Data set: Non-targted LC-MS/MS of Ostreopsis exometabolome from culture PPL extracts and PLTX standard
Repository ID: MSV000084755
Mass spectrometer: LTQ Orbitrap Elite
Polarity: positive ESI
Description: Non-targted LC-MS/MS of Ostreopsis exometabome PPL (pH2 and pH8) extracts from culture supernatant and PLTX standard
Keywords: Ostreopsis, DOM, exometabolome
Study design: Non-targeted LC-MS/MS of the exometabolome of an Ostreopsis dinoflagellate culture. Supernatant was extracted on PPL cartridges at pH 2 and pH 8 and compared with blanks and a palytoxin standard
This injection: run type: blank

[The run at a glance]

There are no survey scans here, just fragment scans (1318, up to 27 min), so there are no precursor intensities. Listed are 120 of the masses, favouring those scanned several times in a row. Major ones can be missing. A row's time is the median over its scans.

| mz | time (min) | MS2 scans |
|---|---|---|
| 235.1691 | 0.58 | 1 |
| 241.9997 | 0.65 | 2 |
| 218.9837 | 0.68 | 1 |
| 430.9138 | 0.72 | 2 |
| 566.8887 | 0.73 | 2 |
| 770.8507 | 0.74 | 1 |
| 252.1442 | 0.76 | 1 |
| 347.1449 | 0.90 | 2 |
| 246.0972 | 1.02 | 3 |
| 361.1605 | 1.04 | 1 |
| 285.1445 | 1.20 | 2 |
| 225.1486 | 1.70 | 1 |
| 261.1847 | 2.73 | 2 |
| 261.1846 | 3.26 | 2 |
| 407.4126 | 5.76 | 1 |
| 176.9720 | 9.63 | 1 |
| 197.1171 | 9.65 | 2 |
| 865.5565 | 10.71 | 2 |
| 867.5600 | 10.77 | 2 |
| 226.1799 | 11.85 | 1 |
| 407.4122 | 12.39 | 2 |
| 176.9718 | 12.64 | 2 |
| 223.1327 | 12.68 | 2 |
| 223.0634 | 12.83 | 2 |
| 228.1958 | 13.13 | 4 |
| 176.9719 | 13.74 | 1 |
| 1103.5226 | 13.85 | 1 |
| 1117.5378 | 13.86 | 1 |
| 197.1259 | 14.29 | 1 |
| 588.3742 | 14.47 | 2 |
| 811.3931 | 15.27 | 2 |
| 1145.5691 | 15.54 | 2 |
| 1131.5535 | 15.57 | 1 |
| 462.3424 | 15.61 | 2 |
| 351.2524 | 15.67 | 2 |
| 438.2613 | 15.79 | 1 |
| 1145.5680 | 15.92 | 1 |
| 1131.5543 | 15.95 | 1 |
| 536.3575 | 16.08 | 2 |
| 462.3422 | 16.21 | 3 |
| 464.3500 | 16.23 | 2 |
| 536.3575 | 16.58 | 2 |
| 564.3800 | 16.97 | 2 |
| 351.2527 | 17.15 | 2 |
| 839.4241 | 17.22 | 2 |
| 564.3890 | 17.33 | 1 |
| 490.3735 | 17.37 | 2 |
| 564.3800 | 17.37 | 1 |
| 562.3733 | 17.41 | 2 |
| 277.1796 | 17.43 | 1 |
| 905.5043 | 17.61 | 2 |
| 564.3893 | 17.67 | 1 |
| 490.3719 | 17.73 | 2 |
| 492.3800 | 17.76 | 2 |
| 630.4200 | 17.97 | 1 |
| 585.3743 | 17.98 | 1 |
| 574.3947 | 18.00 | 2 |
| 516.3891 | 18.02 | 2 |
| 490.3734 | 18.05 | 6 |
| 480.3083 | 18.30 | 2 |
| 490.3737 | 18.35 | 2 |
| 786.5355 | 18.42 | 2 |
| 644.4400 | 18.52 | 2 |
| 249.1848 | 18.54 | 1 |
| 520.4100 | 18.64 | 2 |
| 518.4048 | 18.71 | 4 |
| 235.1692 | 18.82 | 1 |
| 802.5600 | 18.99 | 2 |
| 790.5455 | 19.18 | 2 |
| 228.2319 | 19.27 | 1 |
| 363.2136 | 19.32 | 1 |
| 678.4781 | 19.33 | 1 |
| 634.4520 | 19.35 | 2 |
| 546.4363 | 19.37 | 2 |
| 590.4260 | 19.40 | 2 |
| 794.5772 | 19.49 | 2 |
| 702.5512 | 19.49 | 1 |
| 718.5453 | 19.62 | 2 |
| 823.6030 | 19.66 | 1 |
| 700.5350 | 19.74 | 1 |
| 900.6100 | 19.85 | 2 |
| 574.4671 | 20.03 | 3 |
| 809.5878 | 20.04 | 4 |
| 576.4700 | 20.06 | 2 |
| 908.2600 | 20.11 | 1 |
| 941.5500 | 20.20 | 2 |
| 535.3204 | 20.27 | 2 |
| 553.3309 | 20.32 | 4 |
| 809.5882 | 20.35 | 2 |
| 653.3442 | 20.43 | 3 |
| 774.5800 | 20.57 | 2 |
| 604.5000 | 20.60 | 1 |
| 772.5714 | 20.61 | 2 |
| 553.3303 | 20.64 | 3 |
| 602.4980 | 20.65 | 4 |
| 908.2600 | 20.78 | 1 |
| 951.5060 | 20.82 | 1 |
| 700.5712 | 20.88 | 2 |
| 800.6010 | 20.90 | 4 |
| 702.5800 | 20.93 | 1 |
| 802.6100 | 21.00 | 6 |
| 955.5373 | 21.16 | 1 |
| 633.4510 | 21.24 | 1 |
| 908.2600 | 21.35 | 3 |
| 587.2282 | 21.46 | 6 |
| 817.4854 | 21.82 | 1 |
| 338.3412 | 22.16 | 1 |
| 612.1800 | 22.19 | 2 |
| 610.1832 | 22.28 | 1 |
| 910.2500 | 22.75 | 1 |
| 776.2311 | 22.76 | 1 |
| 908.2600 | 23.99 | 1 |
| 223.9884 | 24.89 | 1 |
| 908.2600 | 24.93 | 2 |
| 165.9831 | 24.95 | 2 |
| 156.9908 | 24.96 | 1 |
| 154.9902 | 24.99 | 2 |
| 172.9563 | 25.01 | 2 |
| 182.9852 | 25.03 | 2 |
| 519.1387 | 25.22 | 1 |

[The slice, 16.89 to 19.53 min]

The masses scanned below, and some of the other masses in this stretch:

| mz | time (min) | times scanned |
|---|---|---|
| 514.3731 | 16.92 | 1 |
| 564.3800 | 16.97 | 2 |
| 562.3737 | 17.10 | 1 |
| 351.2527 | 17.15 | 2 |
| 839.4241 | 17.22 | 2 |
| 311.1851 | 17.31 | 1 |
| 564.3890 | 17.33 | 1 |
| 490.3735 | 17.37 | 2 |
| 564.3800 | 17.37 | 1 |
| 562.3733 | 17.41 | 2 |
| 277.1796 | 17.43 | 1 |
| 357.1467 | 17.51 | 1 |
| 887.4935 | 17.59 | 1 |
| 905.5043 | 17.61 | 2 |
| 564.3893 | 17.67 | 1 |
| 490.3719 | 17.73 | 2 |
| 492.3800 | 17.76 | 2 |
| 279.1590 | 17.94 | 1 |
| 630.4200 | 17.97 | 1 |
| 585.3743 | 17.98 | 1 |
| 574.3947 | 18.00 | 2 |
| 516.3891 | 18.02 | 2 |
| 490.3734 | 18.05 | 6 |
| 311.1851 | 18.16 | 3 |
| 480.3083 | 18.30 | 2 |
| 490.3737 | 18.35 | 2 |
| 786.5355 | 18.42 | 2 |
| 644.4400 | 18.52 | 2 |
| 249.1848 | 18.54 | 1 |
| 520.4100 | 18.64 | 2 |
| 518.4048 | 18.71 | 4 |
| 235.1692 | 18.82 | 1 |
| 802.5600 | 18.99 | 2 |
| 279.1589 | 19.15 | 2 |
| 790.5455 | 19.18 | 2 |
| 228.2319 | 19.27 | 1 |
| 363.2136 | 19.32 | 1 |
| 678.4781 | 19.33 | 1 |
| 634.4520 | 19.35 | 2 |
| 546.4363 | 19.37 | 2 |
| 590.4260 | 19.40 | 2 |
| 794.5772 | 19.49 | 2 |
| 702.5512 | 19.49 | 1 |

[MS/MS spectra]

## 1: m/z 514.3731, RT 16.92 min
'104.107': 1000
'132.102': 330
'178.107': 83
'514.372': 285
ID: Tentatively LDGCC 18:2, CCCCCC=CCC=CCCCCCCCC(=O)OCC(O)COC(OCC[N+](C)(C)C)C(=O)[O-] or a related isomer (C28H51NO7, [M+H]+). Confidence 0.53. Class: Fatty Acyls.
Peak formulas, by exact mass:
  104.107 = C5H14NO+
  132.102 = C6H14NO2+
  178.107 = C7H16NO4+
  514.372 = C28H52NO7+ (precursor)

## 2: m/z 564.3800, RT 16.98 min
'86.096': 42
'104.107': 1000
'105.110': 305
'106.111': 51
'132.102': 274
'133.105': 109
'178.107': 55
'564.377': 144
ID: Low-mass fragments fit 132.102 C6H14NO2+, 104.107 C5H14NO+. Possible markers: 104.107 (choline).

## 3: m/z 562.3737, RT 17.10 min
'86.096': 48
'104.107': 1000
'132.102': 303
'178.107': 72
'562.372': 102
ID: Best ion formula, uncertain: C32H52NO7+. Confidence 0.85.
Peak formulas, by exact mass:
  86.096 = C5H12N+
  104.107 = C5H14NO+
  132.102 = C6H14NO2+
  178.107 = C7H16NO4+
  562.372 = C32H52NO7+ (precursor)

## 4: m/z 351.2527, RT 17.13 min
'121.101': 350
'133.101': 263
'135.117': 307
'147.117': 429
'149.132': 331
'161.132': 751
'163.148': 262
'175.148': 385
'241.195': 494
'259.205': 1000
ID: Probably MG 18:4, C21H34O4, as [M+H]+. Confidence 0.73.
Peak formulas, by exact mass:
  121.101 = C9H13+
  133.101 = C10H13+
  135.117 = C10H15+
  147.117 = C11H15+
  149.132 = C11H17+
  161.132 = C12H17+
  163.148 = C12H19+
  175.148 = C13H19+
  241.195 = C18H25+
  259.205 = C18H27O+

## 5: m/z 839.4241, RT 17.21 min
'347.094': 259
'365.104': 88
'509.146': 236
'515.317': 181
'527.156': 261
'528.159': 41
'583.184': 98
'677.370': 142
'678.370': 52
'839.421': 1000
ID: Precursor loses C6H10O5 to 677.370, C12H20O10 to 515.317.

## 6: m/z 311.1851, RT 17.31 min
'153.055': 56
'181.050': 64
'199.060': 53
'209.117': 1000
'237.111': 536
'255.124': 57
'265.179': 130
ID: Ion C17H27O5+, likely [M+H]+ of C17H26O5; structure open. Confidence 0.81.
Peak formulas, by exact mass:
  153.055 = C8H9O3+
  181.050 = C9H9O4+
  199.060 = C9H11O5+
  209.117 = C12H17O3+
  237.111 = C13H17O4+
  265.179 = C16H25O3+

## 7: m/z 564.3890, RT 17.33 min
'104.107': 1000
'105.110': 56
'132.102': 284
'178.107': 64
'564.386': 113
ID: Formula candidates: C32H54NO7+ 0.90. If C32H54NO7+: assigned ions: 178.107 C7H16NO4+, 132.102 C6H14NO2+, 104.107 C5H14NO+.

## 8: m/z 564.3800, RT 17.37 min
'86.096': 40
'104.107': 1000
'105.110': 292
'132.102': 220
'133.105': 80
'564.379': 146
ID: Tentatively LDGCC 22:6, CCC=CCC=CCC=CCC=CCC=CCC=CCCC(=O)OCC(O)COC(OCC[N+](C)(C)C)C(=O)[O-] or a related isomer (C32H51NO7, [M+H]+). What was isolated is the M+2 isotope of that ion. Confidence 0.51.

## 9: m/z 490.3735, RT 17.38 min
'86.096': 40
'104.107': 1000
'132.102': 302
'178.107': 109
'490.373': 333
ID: Composition C26H52NO7+; not identified further. Confidence 0.99.
Peak formulas, by exact mass:
  86.096 = C5H12N+
  104.107 = C5H14NO+
  132.102 = C6H14NO2+
  178.107 = C7H16NO4+
  490.373 = C26H52NO7+ (precursor)

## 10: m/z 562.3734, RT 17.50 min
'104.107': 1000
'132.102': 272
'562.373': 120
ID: Best ion formula, uncertain: C32H52NO7+. Confidence 0.85. Class: Glycerolipids.
Peak formulas, by exact mass:
  104.107 = C5H14NO+
  132.102 = C6H14NO2+
  562.373 = C32H52NO7+ (precursor)

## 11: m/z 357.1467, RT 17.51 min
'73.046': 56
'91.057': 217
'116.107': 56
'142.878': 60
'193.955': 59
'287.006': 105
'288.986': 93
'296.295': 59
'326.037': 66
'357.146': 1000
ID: Low-mass fragments fit 116.107 C6H14NO+.

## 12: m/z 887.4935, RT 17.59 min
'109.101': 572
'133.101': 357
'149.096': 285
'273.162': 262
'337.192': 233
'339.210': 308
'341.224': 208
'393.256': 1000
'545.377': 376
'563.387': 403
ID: Precursor loses C12H20O10 to 563.387. Low-mass fragments fit 149.096 C10H13O+, 133.101 C10H13+, 109.101 C8H13+.

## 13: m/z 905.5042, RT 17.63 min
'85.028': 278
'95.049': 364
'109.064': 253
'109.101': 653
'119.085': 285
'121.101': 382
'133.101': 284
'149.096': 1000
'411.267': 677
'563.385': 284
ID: Low-mass fragments fit 149.096 C10H13O+, 133.101 C10H13+, 121.101 C9H13+, 119.085 C9H11+, 109.101 C8H13+, 109.064 C7H9O+, 95.049 C6H7O+, 85.028 C4H5O2+.

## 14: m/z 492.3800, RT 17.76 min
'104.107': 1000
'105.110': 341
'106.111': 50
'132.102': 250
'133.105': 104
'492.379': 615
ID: [M+H]+ of C26H51NO7; probably LDGCC 16:0, CCCCCCCCCCCCCCCC(=O)OCC(O)COC(OCC[N+](C)(C)C)C(=O)[O-] or a near isomer. What was isolated is the M+2 isotope of that ion. Confidence 0.72.

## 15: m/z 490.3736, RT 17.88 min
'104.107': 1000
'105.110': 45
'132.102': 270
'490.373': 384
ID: Composition C26H52NO7+; not identified further. Confidence 0.99.
Peak formulas, by exact mass:
  104.107 = C5H14NO+
  132.102 = C6H14NO2+
  490.373 = C26H52NO7+ (precursor)

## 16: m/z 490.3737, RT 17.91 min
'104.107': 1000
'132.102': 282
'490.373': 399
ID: Composition C26H52NO7+; not identified further. Confidence 0.99.
Peak formulas, by exact mass:
  104.107 = C5H14NO+
  132.102 = C6H14NO2+
  490.373 = C26H52NO7+ (precursor)

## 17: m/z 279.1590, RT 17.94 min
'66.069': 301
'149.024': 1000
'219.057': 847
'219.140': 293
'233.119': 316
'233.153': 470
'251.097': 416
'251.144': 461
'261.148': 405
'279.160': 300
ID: Composition C16H23O4+; not identified further.

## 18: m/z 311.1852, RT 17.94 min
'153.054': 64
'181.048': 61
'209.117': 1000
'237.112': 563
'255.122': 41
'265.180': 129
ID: Ion C17H27O5+, likely [M+H]+ of C17H26O5; structure open. Confidence 0.82.
Peak formulas, by exact mass:
  153.054 = C8H9O3+
  181.048 = C9H9O4+
  209.117 = C12H17O3+
  237.112 = C13H17O4+
  255.122 = C13H19O5+
  265.180 = C16H25O3+

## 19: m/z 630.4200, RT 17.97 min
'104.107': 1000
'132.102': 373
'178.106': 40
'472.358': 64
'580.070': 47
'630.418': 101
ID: Low-mass fragments fit 132.102 C6H14NO2+, 104.107 C5H14NO+. Possible markers: 104.107 (choline).

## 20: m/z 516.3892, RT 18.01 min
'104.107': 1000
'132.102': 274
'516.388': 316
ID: Best ion formula, uncertain: C28H54NO7+. Confidence 0.85.
Peak formulas, by exact mass:
  104.107 = C5H14NO+
  132.102 = C6H14NO2+
  516.388 = C28H54NO7+ (precursor)

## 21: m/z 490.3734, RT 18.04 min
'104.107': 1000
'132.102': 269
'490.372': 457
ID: Composition C26H52NO7+; not identified further. Confidence 0.99.
Peak formulas, by exact mass:
  104.107 = C5H14NO+
  132.102 = C6H14NO2+
  490.372 = C26H52NO7+ (precursor)

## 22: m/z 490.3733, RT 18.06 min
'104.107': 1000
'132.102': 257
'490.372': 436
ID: Composition C26H52NO7+; not identified further. Confidence 0.99.
Peak formulas, by exact mass:
  104.107 = C5H14NO+
  132.102 = C6H14NO2+
  490.372 = C26H52NO7+ (precursor)

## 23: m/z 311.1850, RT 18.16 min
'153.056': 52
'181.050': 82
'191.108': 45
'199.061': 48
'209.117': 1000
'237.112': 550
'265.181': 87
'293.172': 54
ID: Best ion formula, uncertain: C17H27O5+. The call may need more than this one scan. Confidence 0.82.
Peak formulas, by exact mass:
  181.050 = C9H9O4+
  209.117 = C12H17O3+
  237.112 = C13H17O4+

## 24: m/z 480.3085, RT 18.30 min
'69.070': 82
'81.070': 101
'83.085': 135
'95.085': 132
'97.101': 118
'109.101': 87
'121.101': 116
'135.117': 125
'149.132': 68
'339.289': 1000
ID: Level 3: LPE 18:1 | C23H46NO7P | [M+H]+. The chain is known only by its carbons and double bonds.
Peak formulas, by exact mass:
  69.070 = C5H9+
  81.070 = C6H9+
  83.085 = C6H11+
  95.085 = C7H11+
  97.101 = C7H13+
  109.101 = C8H13+
  121.101 = C9H13+
  135.117 = C10H15+
  149.132 = C11H17+
  339.289 = C21H39O3+

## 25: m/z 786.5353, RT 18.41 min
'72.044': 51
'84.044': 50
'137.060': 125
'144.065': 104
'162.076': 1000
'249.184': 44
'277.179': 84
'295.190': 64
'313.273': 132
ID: Low-mass fragments fit 162.076 C6H12NO4+, 144.065 C6H10NO3+, 137.060 C8H9O2+, 72.044 C3H6NO+.

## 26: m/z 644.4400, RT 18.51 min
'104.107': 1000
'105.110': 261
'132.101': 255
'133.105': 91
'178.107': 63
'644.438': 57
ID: Low-mass fragments fit 132.101 C6H14NO2+, 104.107 C5H14NO+. Possible markers: 104.107 (choline). Formula candidates: C31H68NO8P2+ 0.08.

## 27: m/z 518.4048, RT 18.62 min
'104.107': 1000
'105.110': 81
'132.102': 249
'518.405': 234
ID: Tentatively LDGCC 18:0, CCCCCCCCCCCCCCCCCC(=O)OCC(O)COC(OCC[N+](C)(C)C)C(=O)[O-] or a related isomer (C28H55NO7, [M+H]+). Confidence 0.63.
Peak formulas, by exact mass:
  104.107 = C5H14NO+
  132.102 = C6H14NO2+
  518.405 = C28H56NO7+ (precursor)

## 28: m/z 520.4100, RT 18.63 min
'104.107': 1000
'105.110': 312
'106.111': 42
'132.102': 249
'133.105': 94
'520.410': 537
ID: Low-mass fragments fit 132.102 C6H14NO2+, 104.107 C5H14NO+. Possible markers: 104.107 (choline).

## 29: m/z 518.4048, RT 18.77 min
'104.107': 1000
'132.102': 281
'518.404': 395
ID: Composition C28H56NO7+; not identified further. Confidence 0.98.
Peak formulas, by exact mass:
  104.107 = C5H14NO+
  132.102 = C6H14NO2+
  518.404 = C28H56NO7+ (precursor)

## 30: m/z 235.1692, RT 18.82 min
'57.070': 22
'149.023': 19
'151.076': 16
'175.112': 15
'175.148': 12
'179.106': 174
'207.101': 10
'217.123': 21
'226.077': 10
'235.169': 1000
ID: Ion C15H23O2+, likely [M+H]+ of C15H22O2; structure open. Confidence 0.89.
Peak formulas, by exact mass:
  57.070 = C4H9+
  151.076 = C9H11O2+
  175.112 = C12H15O+
  175.148 = C13H19+
  179.106 = C11H15O2+
  235.169 = C15H23O2+ (precursor)

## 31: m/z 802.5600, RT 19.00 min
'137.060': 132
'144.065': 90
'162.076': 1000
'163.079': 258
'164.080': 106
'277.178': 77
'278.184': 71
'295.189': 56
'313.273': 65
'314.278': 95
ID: Low-mass fragments fit 162.076 C6H12NO4+, 144.065 C6H10NO3+, 137.060 C8H9O2+.

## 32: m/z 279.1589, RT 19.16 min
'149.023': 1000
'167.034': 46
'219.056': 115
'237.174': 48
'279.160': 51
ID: Ion C16H23O4+, likely [M+H]+ of C16H22O4; structure open. Confidence 0.96. Class: Benzene and substituted derivatives.
Structure candidates for C16H22O4 [M+H]+, most likely first:
  Dibutyl phthalate, CCCCOC(=O)c1ccccc1C(=O)OCCCC: 0.48
  Diisobutyl phthalate, CC(C)COC(=O)c1ccccc1C(=O)OCC(C)C: 0.12
  Octyl hydrogen phthalate, CCCCCCCCOC(=O)c1ccccc1C(=O)O: 0.04
  something else: 0.36
Peak formulas, by exact mass:
  149.023 = C8H5O3+
  167.034 = C8H7O4+
  279.160 = C16H23O4+ (precursor)

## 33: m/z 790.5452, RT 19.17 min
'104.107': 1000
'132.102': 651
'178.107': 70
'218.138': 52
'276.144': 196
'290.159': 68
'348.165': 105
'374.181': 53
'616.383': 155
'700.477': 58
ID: Best ion formula, uncertain: C45H76NO10+.
Peak formulas, by exact mass:
  104.107 = C5H14NO+
  132.102 = C6H14NO2+
  178.107 = C7H16NO4+
  218.138 = C10H20NO4+
  276.144 = C12H22NO6+
  290.159 = C13H24NO6+
  348.165 = C15H26NO8+
  374.181 = C17H28NO8+
  616.383 = C35H54NO8+
  700.477 = C41H66NO8+

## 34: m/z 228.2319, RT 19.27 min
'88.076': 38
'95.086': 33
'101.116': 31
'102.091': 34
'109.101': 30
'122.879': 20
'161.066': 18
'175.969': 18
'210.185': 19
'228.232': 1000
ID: Ion C14H30NO+, likely [M+H]+ of C14H29NO; structure open.

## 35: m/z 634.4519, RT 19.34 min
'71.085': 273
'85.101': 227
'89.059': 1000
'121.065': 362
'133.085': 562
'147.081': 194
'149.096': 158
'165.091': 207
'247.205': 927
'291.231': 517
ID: C33H60O10, [M+NH4]+: Nonoxynol-9 or an isomer (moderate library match). CCCCCCCCCc1ccc(OCCOCCOCCOCCOCCOCCOCCOCCOCCO)cc1. Class: Benzenoids > Phenol ethers.
Peak formulas, by exact mass:
  71.085 = C5H11+
  85.101 = C6H13+
  89.059 = C4H9O2+
  121.065 = C8H9O+
  133.085 = C6H13O3+
  147.081 = C10H11O+
  149.096 = C10H13O+
  165.091 = C10H13O2+
  247.205 = C17H27O+
  291.231 = C19H31O2+

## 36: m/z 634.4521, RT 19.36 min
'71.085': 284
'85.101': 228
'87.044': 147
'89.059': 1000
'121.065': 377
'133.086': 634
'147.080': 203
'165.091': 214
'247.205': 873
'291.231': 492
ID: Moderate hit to Nonoxynol-9, CCCCCCCCCc1ccc(OCCOCCOCCOCCOCCOCCOCCOCCOCCO)cc1; C33H60O10 as [M+NH4]+. The formula is firmer than the structure. Class: Phenol ethers.
Peak formulas, by exact mass:
  71.085 = C5H11+
  85.101 = C6H13+
  87.044 = C4H7O2+
  89.059 = C4H9O2+
  121.065 = C8H9O+
  133.086 = C6H13O3+
  147.080 = C10H11O+
  165.091 = C10H13O2+
  247.205 = C17H27O+
  291.231 = C19H31O2+

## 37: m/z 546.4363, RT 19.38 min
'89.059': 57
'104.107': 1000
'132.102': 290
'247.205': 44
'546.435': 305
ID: Composition C30H60NO7+; not identified further. Confidence 0.98. Class: Organonitrogen compounds.
Peak formulas, by exact mass:
  104.107 = C5H14NO+
  132.102 = C6H14NO2+
  247.205 = C17H27O+
  546.435 = C30H60NO7+ (precursor)

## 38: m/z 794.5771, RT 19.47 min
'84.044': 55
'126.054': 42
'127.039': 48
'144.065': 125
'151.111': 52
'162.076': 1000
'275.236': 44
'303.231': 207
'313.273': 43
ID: Best ion formula, uncertain: C45H80NO10+. Confidence 0.87.
Peak formulas, by exact mass:
  84.044 = C4H6NO+
  126.054 = C6H8NO2+
  127.039 = C6H7O3+
  144.065 = C6H10NO3+
  151.111 = C10H15O+
  162.076 = C6H12NO4+
  275.236 = C19H31O+
  303.231 = C20H31O2+
  313.273 = C19H37O3+

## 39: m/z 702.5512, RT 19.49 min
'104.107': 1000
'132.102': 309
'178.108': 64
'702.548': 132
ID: Low-mass fragments fit 132.102 C6H14NO2+, 104.107 C5H14NO+. Possible markers: 104.107 (choline).

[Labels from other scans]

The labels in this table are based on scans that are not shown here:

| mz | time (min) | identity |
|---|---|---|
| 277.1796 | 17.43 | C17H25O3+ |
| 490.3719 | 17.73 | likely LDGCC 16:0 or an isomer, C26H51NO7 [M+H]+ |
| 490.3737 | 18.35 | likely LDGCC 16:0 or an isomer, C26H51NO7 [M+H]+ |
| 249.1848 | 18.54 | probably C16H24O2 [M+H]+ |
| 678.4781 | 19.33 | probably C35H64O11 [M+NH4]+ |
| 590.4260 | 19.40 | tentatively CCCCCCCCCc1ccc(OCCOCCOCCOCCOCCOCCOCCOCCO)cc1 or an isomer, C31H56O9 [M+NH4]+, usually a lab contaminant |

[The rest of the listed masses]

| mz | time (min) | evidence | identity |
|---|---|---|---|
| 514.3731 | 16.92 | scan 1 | tentatively LDGCC 18:2 or an isomer, C28H51NO7 [M+H]+ |
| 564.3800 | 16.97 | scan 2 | unknown |
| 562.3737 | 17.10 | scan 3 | tentatively C32H52NO7+ |
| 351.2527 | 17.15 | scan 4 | likely MG 18:4, C21H34O4 [M+H]+ |
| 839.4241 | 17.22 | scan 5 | unknown |
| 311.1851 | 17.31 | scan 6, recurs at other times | probably C17H26O5 [M+H]+ (perhaps background, or a peak's tail) |
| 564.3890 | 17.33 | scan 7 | unknown |
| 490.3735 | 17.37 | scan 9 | C26H52NO7+ |
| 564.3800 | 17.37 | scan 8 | perhaps an isotope peak of C32H52NO7+ |
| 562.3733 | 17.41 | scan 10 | tentatively C32H52NO7+ |
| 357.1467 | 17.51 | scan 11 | unknown |
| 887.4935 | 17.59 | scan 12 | unknown |
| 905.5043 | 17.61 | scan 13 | unknown |
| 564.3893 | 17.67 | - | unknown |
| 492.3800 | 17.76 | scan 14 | perhaps an isotope peak of C26H52NO7+ |
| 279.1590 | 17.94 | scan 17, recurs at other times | probably C16H23O4+ (perhaps background, or a peak's tail) |
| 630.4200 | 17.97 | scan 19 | unknown |
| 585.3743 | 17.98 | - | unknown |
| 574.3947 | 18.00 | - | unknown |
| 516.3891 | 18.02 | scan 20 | tentatively C28H54NO7+ |
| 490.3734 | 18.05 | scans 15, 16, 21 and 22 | C26H52NO7+ |
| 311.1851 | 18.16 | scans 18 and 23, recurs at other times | probably C17H26O5 [M+H]+ (perhaps background, or a peak's tail) |
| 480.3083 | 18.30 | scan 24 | LPE 18:1, C23H46NO7P [M+H]+ |
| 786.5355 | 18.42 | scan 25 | unknown |
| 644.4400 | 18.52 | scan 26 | unknown |
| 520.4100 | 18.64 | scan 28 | unknown |
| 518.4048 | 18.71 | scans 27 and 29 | tentatively LDGCC 18:0 or an isomer, C28H55NO7 [M+H]+ |
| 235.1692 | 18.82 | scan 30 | probably C15H22O2 [M+H]+ |
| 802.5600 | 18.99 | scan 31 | unknown |
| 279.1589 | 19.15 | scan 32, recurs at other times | probably C16H22O4 [M+H]+ (perhaps background, or a peak's tail) |
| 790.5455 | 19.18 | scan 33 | tentatively C45H76NO10+ |
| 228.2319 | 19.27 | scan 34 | probably C14H29NO [M+H]+ |
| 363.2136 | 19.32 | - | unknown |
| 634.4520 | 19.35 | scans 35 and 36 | tentatively Nonoxynol-9 or an isomer, C33H60O10 [M+NH4]+, usually a lab contaminant |
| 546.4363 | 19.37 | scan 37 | C30H60NO7+ |
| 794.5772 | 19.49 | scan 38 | tentatively C45H80NO10+ |
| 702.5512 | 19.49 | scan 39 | unknown |